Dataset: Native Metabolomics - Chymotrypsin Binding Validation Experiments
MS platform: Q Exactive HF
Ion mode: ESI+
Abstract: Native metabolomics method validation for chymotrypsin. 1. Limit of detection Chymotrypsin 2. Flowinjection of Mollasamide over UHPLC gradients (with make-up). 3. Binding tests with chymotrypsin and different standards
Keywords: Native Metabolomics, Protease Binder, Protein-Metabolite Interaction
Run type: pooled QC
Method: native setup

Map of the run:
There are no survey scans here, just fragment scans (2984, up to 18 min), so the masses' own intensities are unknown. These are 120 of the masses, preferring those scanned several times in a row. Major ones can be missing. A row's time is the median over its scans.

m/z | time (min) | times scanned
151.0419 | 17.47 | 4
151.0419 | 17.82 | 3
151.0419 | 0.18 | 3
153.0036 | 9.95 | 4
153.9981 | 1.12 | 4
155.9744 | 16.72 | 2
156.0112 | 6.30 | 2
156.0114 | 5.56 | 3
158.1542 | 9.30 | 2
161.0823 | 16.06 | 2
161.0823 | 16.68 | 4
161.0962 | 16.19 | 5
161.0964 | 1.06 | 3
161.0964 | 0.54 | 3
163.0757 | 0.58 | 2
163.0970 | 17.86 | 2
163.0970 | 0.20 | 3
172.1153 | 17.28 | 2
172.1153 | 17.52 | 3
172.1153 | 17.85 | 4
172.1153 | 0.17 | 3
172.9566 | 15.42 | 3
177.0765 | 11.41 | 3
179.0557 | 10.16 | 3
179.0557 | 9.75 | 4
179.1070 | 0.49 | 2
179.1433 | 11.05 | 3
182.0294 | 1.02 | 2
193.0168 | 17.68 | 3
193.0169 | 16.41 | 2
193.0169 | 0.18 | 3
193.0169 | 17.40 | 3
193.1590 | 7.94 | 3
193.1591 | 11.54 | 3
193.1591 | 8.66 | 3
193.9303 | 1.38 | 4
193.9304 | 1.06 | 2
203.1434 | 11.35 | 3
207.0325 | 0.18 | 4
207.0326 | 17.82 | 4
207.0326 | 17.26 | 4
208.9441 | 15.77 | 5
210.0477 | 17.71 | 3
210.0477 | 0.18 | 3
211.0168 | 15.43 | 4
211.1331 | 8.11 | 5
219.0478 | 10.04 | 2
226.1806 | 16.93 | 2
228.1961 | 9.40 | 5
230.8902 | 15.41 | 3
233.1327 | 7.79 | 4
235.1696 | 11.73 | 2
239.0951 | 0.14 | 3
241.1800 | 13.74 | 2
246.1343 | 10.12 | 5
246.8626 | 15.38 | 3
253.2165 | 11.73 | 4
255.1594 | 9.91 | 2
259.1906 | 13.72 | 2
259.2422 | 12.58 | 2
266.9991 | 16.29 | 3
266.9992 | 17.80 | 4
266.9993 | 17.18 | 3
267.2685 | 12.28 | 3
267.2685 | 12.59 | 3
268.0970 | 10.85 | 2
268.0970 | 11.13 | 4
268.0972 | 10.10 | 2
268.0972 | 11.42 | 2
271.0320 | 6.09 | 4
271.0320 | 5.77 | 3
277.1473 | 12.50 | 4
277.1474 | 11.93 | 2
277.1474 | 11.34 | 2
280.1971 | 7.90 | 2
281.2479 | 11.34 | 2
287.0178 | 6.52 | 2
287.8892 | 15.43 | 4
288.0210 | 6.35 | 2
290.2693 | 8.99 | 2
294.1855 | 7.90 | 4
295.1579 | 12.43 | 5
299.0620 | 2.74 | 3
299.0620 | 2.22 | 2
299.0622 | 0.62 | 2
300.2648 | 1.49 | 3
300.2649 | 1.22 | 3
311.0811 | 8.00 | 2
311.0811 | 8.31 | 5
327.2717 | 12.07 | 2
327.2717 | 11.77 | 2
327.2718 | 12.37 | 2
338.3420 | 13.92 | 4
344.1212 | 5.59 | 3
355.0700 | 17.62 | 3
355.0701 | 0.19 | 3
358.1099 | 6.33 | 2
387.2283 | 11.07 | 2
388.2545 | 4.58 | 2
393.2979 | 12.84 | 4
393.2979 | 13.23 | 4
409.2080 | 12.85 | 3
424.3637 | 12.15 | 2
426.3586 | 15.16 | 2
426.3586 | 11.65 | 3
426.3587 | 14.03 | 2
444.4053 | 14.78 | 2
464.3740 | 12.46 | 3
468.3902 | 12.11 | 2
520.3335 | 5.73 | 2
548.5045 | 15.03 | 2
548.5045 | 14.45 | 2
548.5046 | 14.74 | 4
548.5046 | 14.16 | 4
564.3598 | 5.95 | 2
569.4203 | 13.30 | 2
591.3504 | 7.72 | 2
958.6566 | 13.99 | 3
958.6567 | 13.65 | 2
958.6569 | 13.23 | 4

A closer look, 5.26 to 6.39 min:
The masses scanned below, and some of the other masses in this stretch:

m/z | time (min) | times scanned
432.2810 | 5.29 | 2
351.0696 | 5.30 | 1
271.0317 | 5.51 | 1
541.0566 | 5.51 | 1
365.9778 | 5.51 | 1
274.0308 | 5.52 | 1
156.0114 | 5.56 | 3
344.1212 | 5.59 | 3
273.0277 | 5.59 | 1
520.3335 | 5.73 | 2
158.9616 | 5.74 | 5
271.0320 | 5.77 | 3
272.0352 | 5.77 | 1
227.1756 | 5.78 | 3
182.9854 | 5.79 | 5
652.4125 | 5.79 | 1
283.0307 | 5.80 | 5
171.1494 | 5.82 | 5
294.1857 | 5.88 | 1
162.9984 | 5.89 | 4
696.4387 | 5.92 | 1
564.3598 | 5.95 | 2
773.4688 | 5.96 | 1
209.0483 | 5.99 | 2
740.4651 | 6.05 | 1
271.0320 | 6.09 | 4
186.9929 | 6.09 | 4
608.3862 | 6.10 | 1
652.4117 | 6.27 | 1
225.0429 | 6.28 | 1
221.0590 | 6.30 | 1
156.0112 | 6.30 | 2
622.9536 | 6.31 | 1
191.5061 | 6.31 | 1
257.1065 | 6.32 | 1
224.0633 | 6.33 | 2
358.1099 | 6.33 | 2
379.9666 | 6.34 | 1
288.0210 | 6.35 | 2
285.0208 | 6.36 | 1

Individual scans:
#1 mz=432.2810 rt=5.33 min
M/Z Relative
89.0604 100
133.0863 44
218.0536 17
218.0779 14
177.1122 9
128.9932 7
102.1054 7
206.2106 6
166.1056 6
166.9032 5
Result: Fragments with one fitting formula: 133.0863 C6H13O3+, 89.0604 C4H9O2+. No formula scored well. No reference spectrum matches.

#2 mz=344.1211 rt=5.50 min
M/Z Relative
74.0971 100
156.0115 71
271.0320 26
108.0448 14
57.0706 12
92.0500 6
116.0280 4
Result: Fragments with one fitting formula: 108.0448 C6H6NO+, 92.0500 C6H6N+, 74.0971 C4H12N+. No formula scored well. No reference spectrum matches.

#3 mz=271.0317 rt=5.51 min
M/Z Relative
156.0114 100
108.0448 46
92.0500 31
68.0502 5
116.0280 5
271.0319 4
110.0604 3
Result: Level 2: sulfamethizole | C9H10N4O2S2 | [M+H]+ | Cc1nnc(NS(=O)(=O)c2ccc(N)cc2)s1. Class: Benzenoids > Benzene and substituted derivatives.
Peak assignments: 68.0502 = C4H6N+ | 92.0500 = C6H6N+ (piece *c1ccc(N)cc1) | 108.0448 = C6H6NO+ (C3H5N3OS2 lost) | 110.0604 = C6H8NO+ (C3H3N3OS2 lost) | 116.0280 = C3H6N3S+ (C6H5NO2S lost) | 156.0114 = C6H6NO2S+ (piece *S(=O)(=O)c1ccc(N)cc1) | 271.0319 = C9H11N4O2S2+ (precursor)

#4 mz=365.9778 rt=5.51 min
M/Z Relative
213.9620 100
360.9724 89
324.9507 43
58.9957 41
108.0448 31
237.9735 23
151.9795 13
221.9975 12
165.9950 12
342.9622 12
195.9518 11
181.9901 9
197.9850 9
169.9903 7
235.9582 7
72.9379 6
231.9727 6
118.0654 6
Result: Reads as inorganic or metal-containing ion. Confidence 0.80.

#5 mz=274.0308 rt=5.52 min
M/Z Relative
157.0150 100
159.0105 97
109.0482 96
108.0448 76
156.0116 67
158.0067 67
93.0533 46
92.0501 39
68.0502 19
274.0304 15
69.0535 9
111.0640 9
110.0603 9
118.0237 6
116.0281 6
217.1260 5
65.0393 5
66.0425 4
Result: Fragments with one fitting formula: 108.0448 C6H6NO+, 92.0501 C6H6N+, 68.0502 C4H6N+. No formula scored well. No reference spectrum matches. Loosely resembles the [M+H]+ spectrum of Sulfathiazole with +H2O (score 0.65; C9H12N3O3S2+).

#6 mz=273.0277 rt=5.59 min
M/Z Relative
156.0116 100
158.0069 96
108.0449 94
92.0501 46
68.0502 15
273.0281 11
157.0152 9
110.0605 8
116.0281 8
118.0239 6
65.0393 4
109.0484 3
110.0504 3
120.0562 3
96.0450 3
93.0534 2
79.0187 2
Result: Fragments with one fitting formula: 110.0605 C6H8NO+, 108.0449 C6H6NO+, 92.0501 C6H6N+, 68.0502 C4H6N+. No formula scored well. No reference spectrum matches.

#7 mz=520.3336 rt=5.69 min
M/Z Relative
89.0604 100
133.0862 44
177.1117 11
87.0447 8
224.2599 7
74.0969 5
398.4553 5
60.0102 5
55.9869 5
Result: Best structure, with high confidence: undecaethylene glycol, OCCOCCOCCOCCOCCOCCOCCOCCOCCOCCOCCO (C22H46O12, [M+NH4]+). Confidence 0.94. Class: Organooxygen compounds.
Possible structures for C22H46O12 [M+NH4]+ (probability): undecaethylene glycol, OCCOCCOCCOCCOCCOCCOCCOCCOCCOCCOCCO, p=94% | something else, p=6%
Peak assignments: 87.0447 = C4H7O2+ | 89.0604 = C4H9O2+ (piece *CCOCCO) | 133.0862 = C6H13O3+ (piece *CCOCCOCCO)

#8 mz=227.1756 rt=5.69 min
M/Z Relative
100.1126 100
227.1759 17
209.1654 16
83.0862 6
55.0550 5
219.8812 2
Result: Tentatively 1,8-diazacyclotetradecane-2,7-dione, O=C1CCCCC(=O)NCCCCCCN1 (C12H22N2O2, [M+H]+). Confidence 0.64.
Possible structures for C12H22N2O2 [M+H]+ (probability): 1,8-diazacyclotetradecane-2,7-dione, O=C1CCCCC(=O)NCCCCCCN1, p=64% | something else, p=36%
Peak assignments: 55.0550 = C4H7+ (C8H16N2O2 lost) | 83.0862 = C6H11+ (C6H12N2O2 lost) | 100.1126 = C6H14N+ (C6H9NO2 lost) | 209.1654 = C12H21N2O+ (H2O lost) | 227.1759 = C12H23N2O2+ (precursor)

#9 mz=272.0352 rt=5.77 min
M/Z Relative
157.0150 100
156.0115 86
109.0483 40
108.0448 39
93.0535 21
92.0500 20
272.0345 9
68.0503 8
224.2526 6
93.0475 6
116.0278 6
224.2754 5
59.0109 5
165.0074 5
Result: Likely sulfamethizole, Cc1nnc(NS(=O)(=O)c2ccc(N)cc2)s1 (C9H10N4O2S2, [M+H]+). Confidence 0.86. Class: Benzene and substituted derivatives. The selected precursor is its M+1 isotope peak.

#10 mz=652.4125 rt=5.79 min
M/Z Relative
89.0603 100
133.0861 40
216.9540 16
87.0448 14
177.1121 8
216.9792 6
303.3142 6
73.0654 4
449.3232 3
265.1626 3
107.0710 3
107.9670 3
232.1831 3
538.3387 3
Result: Likely HO-PEG14-OH, OCCOCCOCCOCCOCCOCCOCCOCCOCCOCCOCCOCCOCCOCCO or a close isomer (C28H58O15, [M+NH4]+). Confidence 0.80. Class: Organooxygen compounds.
Possible structures for C28H58O15 [M+NH4]+ (probability): HO-PEG14-OH, OCCOCCOCCOCCOCCOCCOCCOCCOCCOCCOCCOCCOCCOCCO, p=42% | something else, p=58%
Peak assignments: 87.0448 = C4H7O2+ | 89.0603 = C4H9O2+ | 133.0861 = C6H13O3+ | 177.1121 = C8H17O4+

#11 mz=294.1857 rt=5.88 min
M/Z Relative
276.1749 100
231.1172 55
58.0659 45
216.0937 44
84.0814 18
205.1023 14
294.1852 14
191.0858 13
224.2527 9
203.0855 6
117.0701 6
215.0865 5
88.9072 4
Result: Likely E-10-Hydroxyamitriptyline, CN(C)CCC=C1c2ccccc2CC(O)c2ccccc21 (C20H23NO, [M+H]+). Confidence 0.72. Class: Dibenzocycloheptenes.
Possible structures for C20H23NO [M+H]+ (probability): E-10-Hydroxyamitriptyline, CN(C)CCC=C1c2ccccc2CC(O)c2ccccc21, p=72% | CN(C)CCCC1(O)c2ccccc2C=Cc2ccccc21, p=5% | something else, p=23%
Peak assignments: 58.0659 = C3H8N+ dimethyliminium | 84.0814 = C5H10N+ | 117.0701 = C9H9+ (C11H15NO lost) | 191.0858 = C15H11+ (C5H13NO lost) | 205.1023 = C16H13+ (C4H11NO lost) | 216.0937 = C17H12+• | 231.1172 = C18H15+ | 276.1749 = C20H22N+ (H2O lost) | 294.1852 = C20H24NO+ (precursor)

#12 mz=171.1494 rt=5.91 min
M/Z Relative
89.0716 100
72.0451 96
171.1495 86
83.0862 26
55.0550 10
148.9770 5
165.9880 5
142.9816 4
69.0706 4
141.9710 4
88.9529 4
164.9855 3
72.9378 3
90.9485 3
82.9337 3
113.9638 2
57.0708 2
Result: Likely formula C9H18N2O ([M+H]+, ion C9H19N2O+). Confidence 0.89.
Possible structures for C9H18N2O [M+H]+ (probability): 3-Cyclohexyl-1,1-dimethylurea, CN(C)C(=O)NC1CCCCC1, p=23% | something else, p=77%
Peak assignments: 55.0550 = C4H7+ (C5H12N2O lost) | 69.0706 = C5H9+ (C4H10N2O lost) | 72.0451 = C3H6NO+ (C6H13N lost) | 83.0862 = C6H11+ (C3H8N2O lost) | 89.0716 = C3H9N2O+ (C6H10 lost) | 171.1495 = C9H19N2O+ (precursor)

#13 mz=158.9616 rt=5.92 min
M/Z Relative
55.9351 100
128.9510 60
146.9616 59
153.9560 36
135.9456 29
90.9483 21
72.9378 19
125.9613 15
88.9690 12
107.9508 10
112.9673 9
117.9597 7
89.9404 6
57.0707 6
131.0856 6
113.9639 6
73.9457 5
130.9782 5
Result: Reads as salt cluster ion. Confidence 0.80.

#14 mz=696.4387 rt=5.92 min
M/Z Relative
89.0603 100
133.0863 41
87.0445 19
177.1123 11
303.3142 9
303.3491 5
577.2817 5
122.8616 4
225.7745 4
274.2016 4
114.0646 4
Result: Likely HO-PEG15-OH, OCCOCCOCCOCCOCCOCCOCCOCCOCCOCCOCCOCCOCCOCCOCCO (C30H62O16, [M+NH4]+). Confidence 0.87. Class: Organooxygen compounds.
Possible structures for C30H62O16 [M+NH4]+ (probability): HO-PEG15-OH, OCCOCCOCCOCCOCCOCCOCCOCCOCCOCCOCCOCCOCCOCCOCCO, p=87% | something else, p=13%
Peak assignments: 87.0445 = C4H7O2+ | 89.0603 = C4H9O2+ (piece *CCOCCO) | 133.0863 = C6H13O3+ (piece *CCOCCOCCO) | 177.1123 = C8H17O4+ (piece *CCOCCOCCOCCO)

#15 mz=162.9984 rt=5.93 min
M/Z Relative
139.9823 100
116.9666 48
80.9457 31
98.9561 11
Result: Reads as inorganic or metal-containing ion. Confidence 0.80.

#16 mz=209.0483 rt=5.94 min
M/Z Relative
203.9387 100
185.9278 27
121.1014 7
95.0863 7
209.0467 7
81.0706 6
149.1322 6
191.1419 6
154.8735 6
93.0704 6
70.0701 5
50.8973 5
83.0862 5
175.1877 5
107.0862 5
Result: Reads as inorganic or metal-containing ion. Confidence 0.80.

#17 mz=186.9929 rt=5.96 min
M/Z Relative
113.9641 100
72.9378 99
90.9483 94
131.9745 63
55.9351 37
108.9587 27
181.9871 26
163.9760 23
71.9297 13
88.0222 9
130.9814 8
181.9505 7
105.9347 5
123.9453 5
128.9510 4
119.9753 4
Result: Reads as inorganic or metal-containing ion. Confidence 0.80.

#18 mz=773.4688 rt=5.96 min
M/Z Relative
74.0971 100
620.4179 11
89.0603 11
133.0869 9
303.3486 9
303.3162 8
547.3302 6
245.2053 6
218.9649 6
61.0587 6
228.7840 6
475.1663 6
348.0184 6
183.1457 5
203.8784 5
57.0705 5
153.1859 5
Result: Fragments with one fitting formula: 133.0869 C6H13O3+, 89.0603 C4H9O2+, 74.0971 C4H12N+, 57.0705 C4H9+. No formula scored well. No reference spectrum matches.

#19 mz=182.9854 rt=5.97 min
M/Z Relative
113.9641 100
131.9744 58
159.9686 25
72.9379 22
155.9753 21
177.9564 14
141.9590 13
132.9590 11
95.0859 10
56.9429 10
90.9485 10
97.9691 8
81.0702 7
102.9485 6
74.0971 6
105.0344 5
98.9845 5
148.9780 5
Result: Reads as inorganic or metal-containing ion. Confidence 0.80.

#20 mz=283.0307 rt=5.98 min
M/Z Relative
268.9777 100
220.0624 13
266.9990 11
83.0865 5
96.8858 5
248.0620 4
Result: Reads as inorganic or metal-containing ion. A better scan would help confirm this. Confidence 0.78.

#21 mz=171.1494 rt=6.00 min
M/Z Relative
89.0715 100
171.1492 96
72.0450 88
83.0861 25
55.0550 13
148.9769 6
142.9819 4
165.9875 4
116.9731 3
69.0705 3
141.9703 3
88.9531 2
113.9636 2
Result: Likely formula C9H18N2O ([M+H]+, ion C9H19N2O+). Confidence 0.90.
Possible structures for C9H18N2O [M+H]+ (probability): 3-Cyclohexyl-1,1-dimethylurea, CN(C)C(=O)NC1CCCCC1, p=24% | something else, p=76%
Peak assignments: 55.0550 = C4H7+ (C5H12N2O lost) | 72.0450 = C3H6NO+ (C6H13N lost) | 83.0861 = C6H11+ (C3H8N2O lost) | 89.0715 = C3H9N2O+ (C6H10 lost) | 171.1492 = C9H19N2O+ (precursor)

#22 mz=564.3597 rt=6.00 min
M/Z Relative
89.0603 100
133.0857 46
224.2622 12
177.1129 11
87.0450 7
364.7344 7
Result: Best structure, with high confidence: dodecaethylene glycol, OCCOCCOCCOCCOCCOCCOCCOCCOCCOCCOCCOCCO (C24H50O13, [M+NH4]+). Confidence 0.96. Class: Organooxygen compounds.
Possible structures for C24H50O13 [M+NH4]+ (probability): dodecaethylene glycol, OCCOCCOCCOCCOCCOCCOCCOCCOCCOCCOCCOCCO, p=96% | something else, p=4%
Peak assignments: 87.0450 = C4H7O2+ | 89.0603 = C4H9O2+ (piece *CCOCCO) | 133.0857 = C6H13O3+ (piece *CCOCCOCCO) | 177.1129 = C8H17O4+ (piece *CCOCCOCCOCCO)

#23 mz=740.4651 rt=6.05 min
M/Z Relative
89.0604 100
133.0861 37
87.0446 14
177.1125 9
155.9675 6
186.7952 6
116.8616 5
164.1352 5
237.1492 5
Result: Likely HO-PEG16-OH, OCCOCCOCCOCCOCCOCCOCCOCCOCCOCCOCCOCCOCCOCCOCCOCCO (C32H66O17, [M+NH4]+). Confidence 0.82. Class: Organooxygen compounds.
Possible structures for C32H66O17 [M+NH4]+ (probability): HO-PEG16-OH, OCCOCCOCCOCCOCCOCCOCCOCCOCCOCCOCCOCCOCCOCCOCCOCCO, p=82% | something else, p=18%
Peak assignments: 87.0446 = C4H7O2+ | 89.0604 = C4H9O2+ (piece *CCOCCO) | 133.0861 = C6H13O3+ (piece *CCOCCOCCO) | 177.1125 = C8H17O4+ (piece *CCOCCOCCOCCO) | 237.1492 = C14H21O3+

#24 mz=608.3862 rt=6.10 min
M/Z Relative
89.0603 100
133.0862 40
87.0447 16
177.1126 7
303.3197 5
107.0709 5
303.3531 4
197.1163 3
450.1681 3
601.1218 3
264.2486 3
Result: Best structure, with high confidence: HO-PEG13-OH, OCCOCCOCCOCCOCCOCCOCCOCCOCCOCCOCCOCCOCCO (C26H54O14, [M+NH4]+). Confidence 0.95. Class: Organooxygen compounds.
Possible structures for C26H54O14 [M+NH4]+ (probability): HO-PEG13-OH, OCCOCCOCCOCCOCCOCCOCCOCCOCCOCCOCCOCCOCCO, p=95% | something else, p=5%
Peak assignments: 87.0447 = C4H7O2+ | 89.0603 = C4H9O2+ (piece *CCOCCO) | 107.0709 = C4H11O3+ (piece *OCCOCCO) | 133.0862 = C6H13O3+ (piece *CCOCCOCCO) | 177.1126 = C8H17O4+ (piece *CCOCCOCCOCCO)

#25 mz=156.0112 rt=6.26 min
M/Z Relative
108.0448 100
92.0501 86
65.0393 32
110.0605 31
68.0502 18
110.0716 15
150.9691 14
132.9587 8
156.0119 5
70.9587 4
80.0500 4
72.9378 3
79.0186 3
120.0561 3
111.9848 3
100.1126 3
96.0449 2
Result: The ion is C6H6NO2S+. Confidence 1.00. Class: Benzene and substituted derivatives.
Peak assignments: 65.0393 = C5H5+ (CHNO2S lost) | 68.0502 = C4H6N+ (C2O2S lost) | 92.0501 = C6H6N+ (O2S lost) | 108.0448 = C6H6NO+ (OS lost) | 156.0119 = C6H6NO2S+ (precursor)

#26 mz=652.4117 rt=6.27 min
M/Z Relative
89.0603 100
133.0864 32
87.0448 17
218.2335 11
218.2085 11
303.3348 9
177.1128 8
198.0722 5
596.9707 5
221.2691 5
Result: Likely HO-PEG14-OH, OCCOCCOCCOCCOCCOCCOCCOCCOCCOCCOCCOCCOCCOCCO or a close isomer (C28H58O15, [M+NH4]+). Confidence 0.79. Class: Organooxygen compounds.
Possible structures for C28H58O15 [M+NH4]+ (probability): HO-PEG14-OH, OCCOCCOCCOCCOCCOCCOCCOCCOCCOCCOCCOCCOCCOCCO, p=42% | something else, p=58%
Peak assignments: 87.0448 = C4H7O2+ | 89.0603 = C4H9O2+ | 133.0864 = C6H13O3+ | 177.1128 = C8H17O4+

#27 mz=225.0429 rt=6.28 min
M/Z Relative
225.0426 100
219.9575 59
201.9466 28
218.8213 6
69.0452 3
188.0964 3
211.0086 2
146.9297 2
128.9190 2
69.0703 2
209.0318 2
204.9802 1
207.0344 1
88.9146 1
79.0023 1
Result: Reads as inorganic or metal-containing ion. Confidence 0.65.

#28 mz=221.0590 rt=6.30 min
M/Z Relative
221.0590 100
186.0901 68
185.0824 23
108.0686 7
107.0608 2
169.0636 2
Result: Likely formula C10H9ClN4 ([M+H]+, ion C10H10ClN4+). Confidence 0.98.
Possible structures for C10H9ClN4 [M+H]+ (probability): 4-N-(6-chloropyridazin-3-yl)benzene-1,4-diamine, Nc1ccc(Nc2ccc(Cl)nn2)cc1, p=29% | 4-N-(5-chloropyrimidin-2-yl)benzene-1,4-diamine, Nc1ccc(Nc2ncc(Cl)cn2)cc1, p=4% | Nc1ccc(Nc2nccc(Cl)n2)cc1 (in silico), p=3% | something else, p=64%
Peak assignments: 108.0686 = C6H8N2+• | 185.0824 = C10H9N4+ (HCl lost) | 186.0901 = C10H10N4+• | 221.0590 = C10H10ClN4+ (precursor)

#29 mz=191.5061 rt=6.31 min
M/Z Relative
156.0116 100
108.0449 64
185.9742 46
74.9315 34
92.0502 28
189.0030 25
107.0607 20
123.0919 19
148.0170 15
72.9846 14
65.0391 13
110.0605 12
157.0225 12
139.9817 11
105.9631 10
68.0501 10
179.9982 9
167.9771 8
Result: No formula scored well. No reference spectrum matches.

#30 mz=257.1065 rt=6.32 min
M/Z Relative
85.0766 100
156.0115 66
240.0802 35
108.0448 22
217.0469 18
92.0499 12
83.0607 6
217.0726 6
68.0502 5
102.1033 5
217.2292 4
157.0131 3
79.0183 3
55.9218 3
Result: Neutral losses: NH3 to 240.0802. Fragments with one fitting formula: 108.0448 C6H6NO+, 92.0499 C6H6N+, 85.0766 C4H9N2+, 83.0607 C4H7N2+, 68.0502 C4H6N+. No formula scored well. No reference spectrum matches.

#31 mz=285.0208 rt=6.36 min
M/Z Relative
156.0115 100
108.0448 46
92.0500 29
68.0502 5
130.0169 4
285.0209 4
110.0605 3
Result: [M+H]+, C10H9ClN4O2S, Nc1ccc(S(=O)(=O)Nc2ccc(Cl)nn2)cc1, Sulfachloropyridazine [level 2] Regioisomers cannot be ruled out by MS2.
Peak assignments: 68.0502 = C4H6N+ | 92.0500 = C6H6N+ (piece *c1ccc(N)cc1) | 108.0448 = C6H6NO+ (C4H4ClN3OS lost) | 110.0605 = C6H8NO+ (C4H2ClN3OS lost) | 130.0169 = C4H5ClN3+ (piece *Nc1ccc(Cl)nn1) | 156.0115 = C6H6NO2S+ (piece *S(=O)(=O)c1ccc(N)cc1) | 285.0209 = C10H10ClN4O2S+ (precursor)

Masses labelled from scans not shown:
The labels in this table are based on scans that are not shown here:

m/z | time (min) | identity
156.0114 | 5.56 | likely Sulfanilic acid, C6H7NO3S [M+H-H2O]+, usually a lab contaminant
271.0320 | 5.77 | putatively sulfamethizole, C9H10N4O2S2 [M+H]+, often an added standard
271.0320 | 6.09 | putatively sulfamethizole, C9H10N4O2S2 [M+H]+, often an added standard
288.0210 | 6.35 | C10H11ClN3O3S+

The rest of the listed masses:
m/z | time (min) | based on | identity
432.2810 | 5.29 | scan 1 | unlabelled
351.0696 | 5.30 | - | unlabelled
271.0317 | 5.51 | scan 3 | putatively sulfamethizole, C9H10N4O2S2 [M+H]+, often an added standard
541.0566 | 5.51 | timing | probably [2M+H]+ of the molecule that gives 271.0317 (putatively sulfamethizole), often an added standard
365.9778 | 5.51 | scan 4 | probably an inorganic or metal-containing ion
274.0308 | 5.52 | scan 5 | unlabelled
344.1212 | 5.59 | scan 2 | unlabelled
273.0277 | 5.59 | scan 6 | unlabelled
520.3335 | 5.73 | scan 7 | undecaethylene glycol, C22H46O12 [M+NH4]+, usually a lab contaminant
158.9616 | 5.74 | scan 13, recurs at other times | probably a salt cluster ion (perhaps background, or a peak's tail)
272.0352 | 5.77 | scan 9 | perhaps an isotope peak of C9H11N4O2S2+
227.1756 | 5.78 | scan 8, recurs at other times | tentatively 1,8-diazacyclotetradecane-2,7-dione, C12H22N2O2 [M+H]+, usually a lab contaminant (perhaps background, or a peak's tail)
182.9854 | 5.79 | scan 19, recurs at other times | probably an inorganic or metal-containing ion (perhaps background, or a peak's tail)
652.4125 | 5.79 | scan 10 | likely HO-PEG14-OH or an isomer, C28H58O15 [M+NH4]+, usually a lab contaminant
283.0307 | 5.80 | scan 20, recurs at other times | probably an inorganic or metal-containing ion (perhaps background, or a peak's tail)
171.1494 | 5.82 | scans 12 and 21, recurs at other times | probably C9H18N2O [M+H]+ (perhaps background, or a peak's tail)
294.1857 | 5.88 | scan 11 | likely E-10-Hydroxyamitriptyline, C20H23NO [M+H]+
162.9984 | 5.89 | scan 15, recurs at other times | probably an inorganic or metal-containing ion (perhaps background, or a peak's tail)
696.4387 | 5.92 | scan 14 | likely HO-PEG15-OH, C30H62O16 [M+NH4]+, usually a lab contaminant
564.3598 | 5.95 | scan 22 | dodecaethylene glycol, C24H50O13 [M+NH4]+, usually a lab contaminant
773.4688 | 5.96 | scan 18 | unlabelled
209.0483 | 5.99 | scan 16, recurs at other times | probably an inorganic or metal-containing ion (perhaps background, or a peak's tail)
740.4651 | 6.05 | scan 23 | likely HO-PEG16-OH, C32H66O17 [M+NH4]+, usually a lab contaminant
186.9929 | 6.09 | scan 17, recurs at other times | probably an inorganic or metal-containing ion (perhaps background, or a peak's tail)
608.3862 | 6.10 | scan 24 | HO-PEG13-OH, C26H54O14 [M+NH4]+, usually a lab contaminant
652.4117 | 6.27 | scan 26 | likely HO-PEG14-OH or an isomer, C28H58O15 [M+NH4]+, usually a lab contaminant
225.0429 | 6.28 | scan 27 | probably an inorganic or metal-containing ion
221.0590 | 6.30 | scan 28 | probably C10H9ClN4 [M+H]+
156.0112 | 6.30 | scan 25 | C6H6NO2S+
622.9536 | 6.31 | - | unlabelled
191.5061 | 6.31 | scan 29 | unlabelled
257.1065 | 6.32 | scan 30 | unlabelled
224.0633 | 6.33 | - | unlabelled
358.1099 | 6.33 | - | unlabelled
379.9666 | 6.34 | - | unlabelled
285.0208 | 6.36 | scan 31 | putatively Sulfachloropyridazine, C10H9ClN4O2S [M+H]+, often an added standard

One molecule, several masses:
- At 5.51 min, 2 masses probably come from one molecule, putatively sulfamethizole (C9H10N4O2S2), often an added standard: 271.0317 [M+H]+ and 541.0566 [2M+H]+.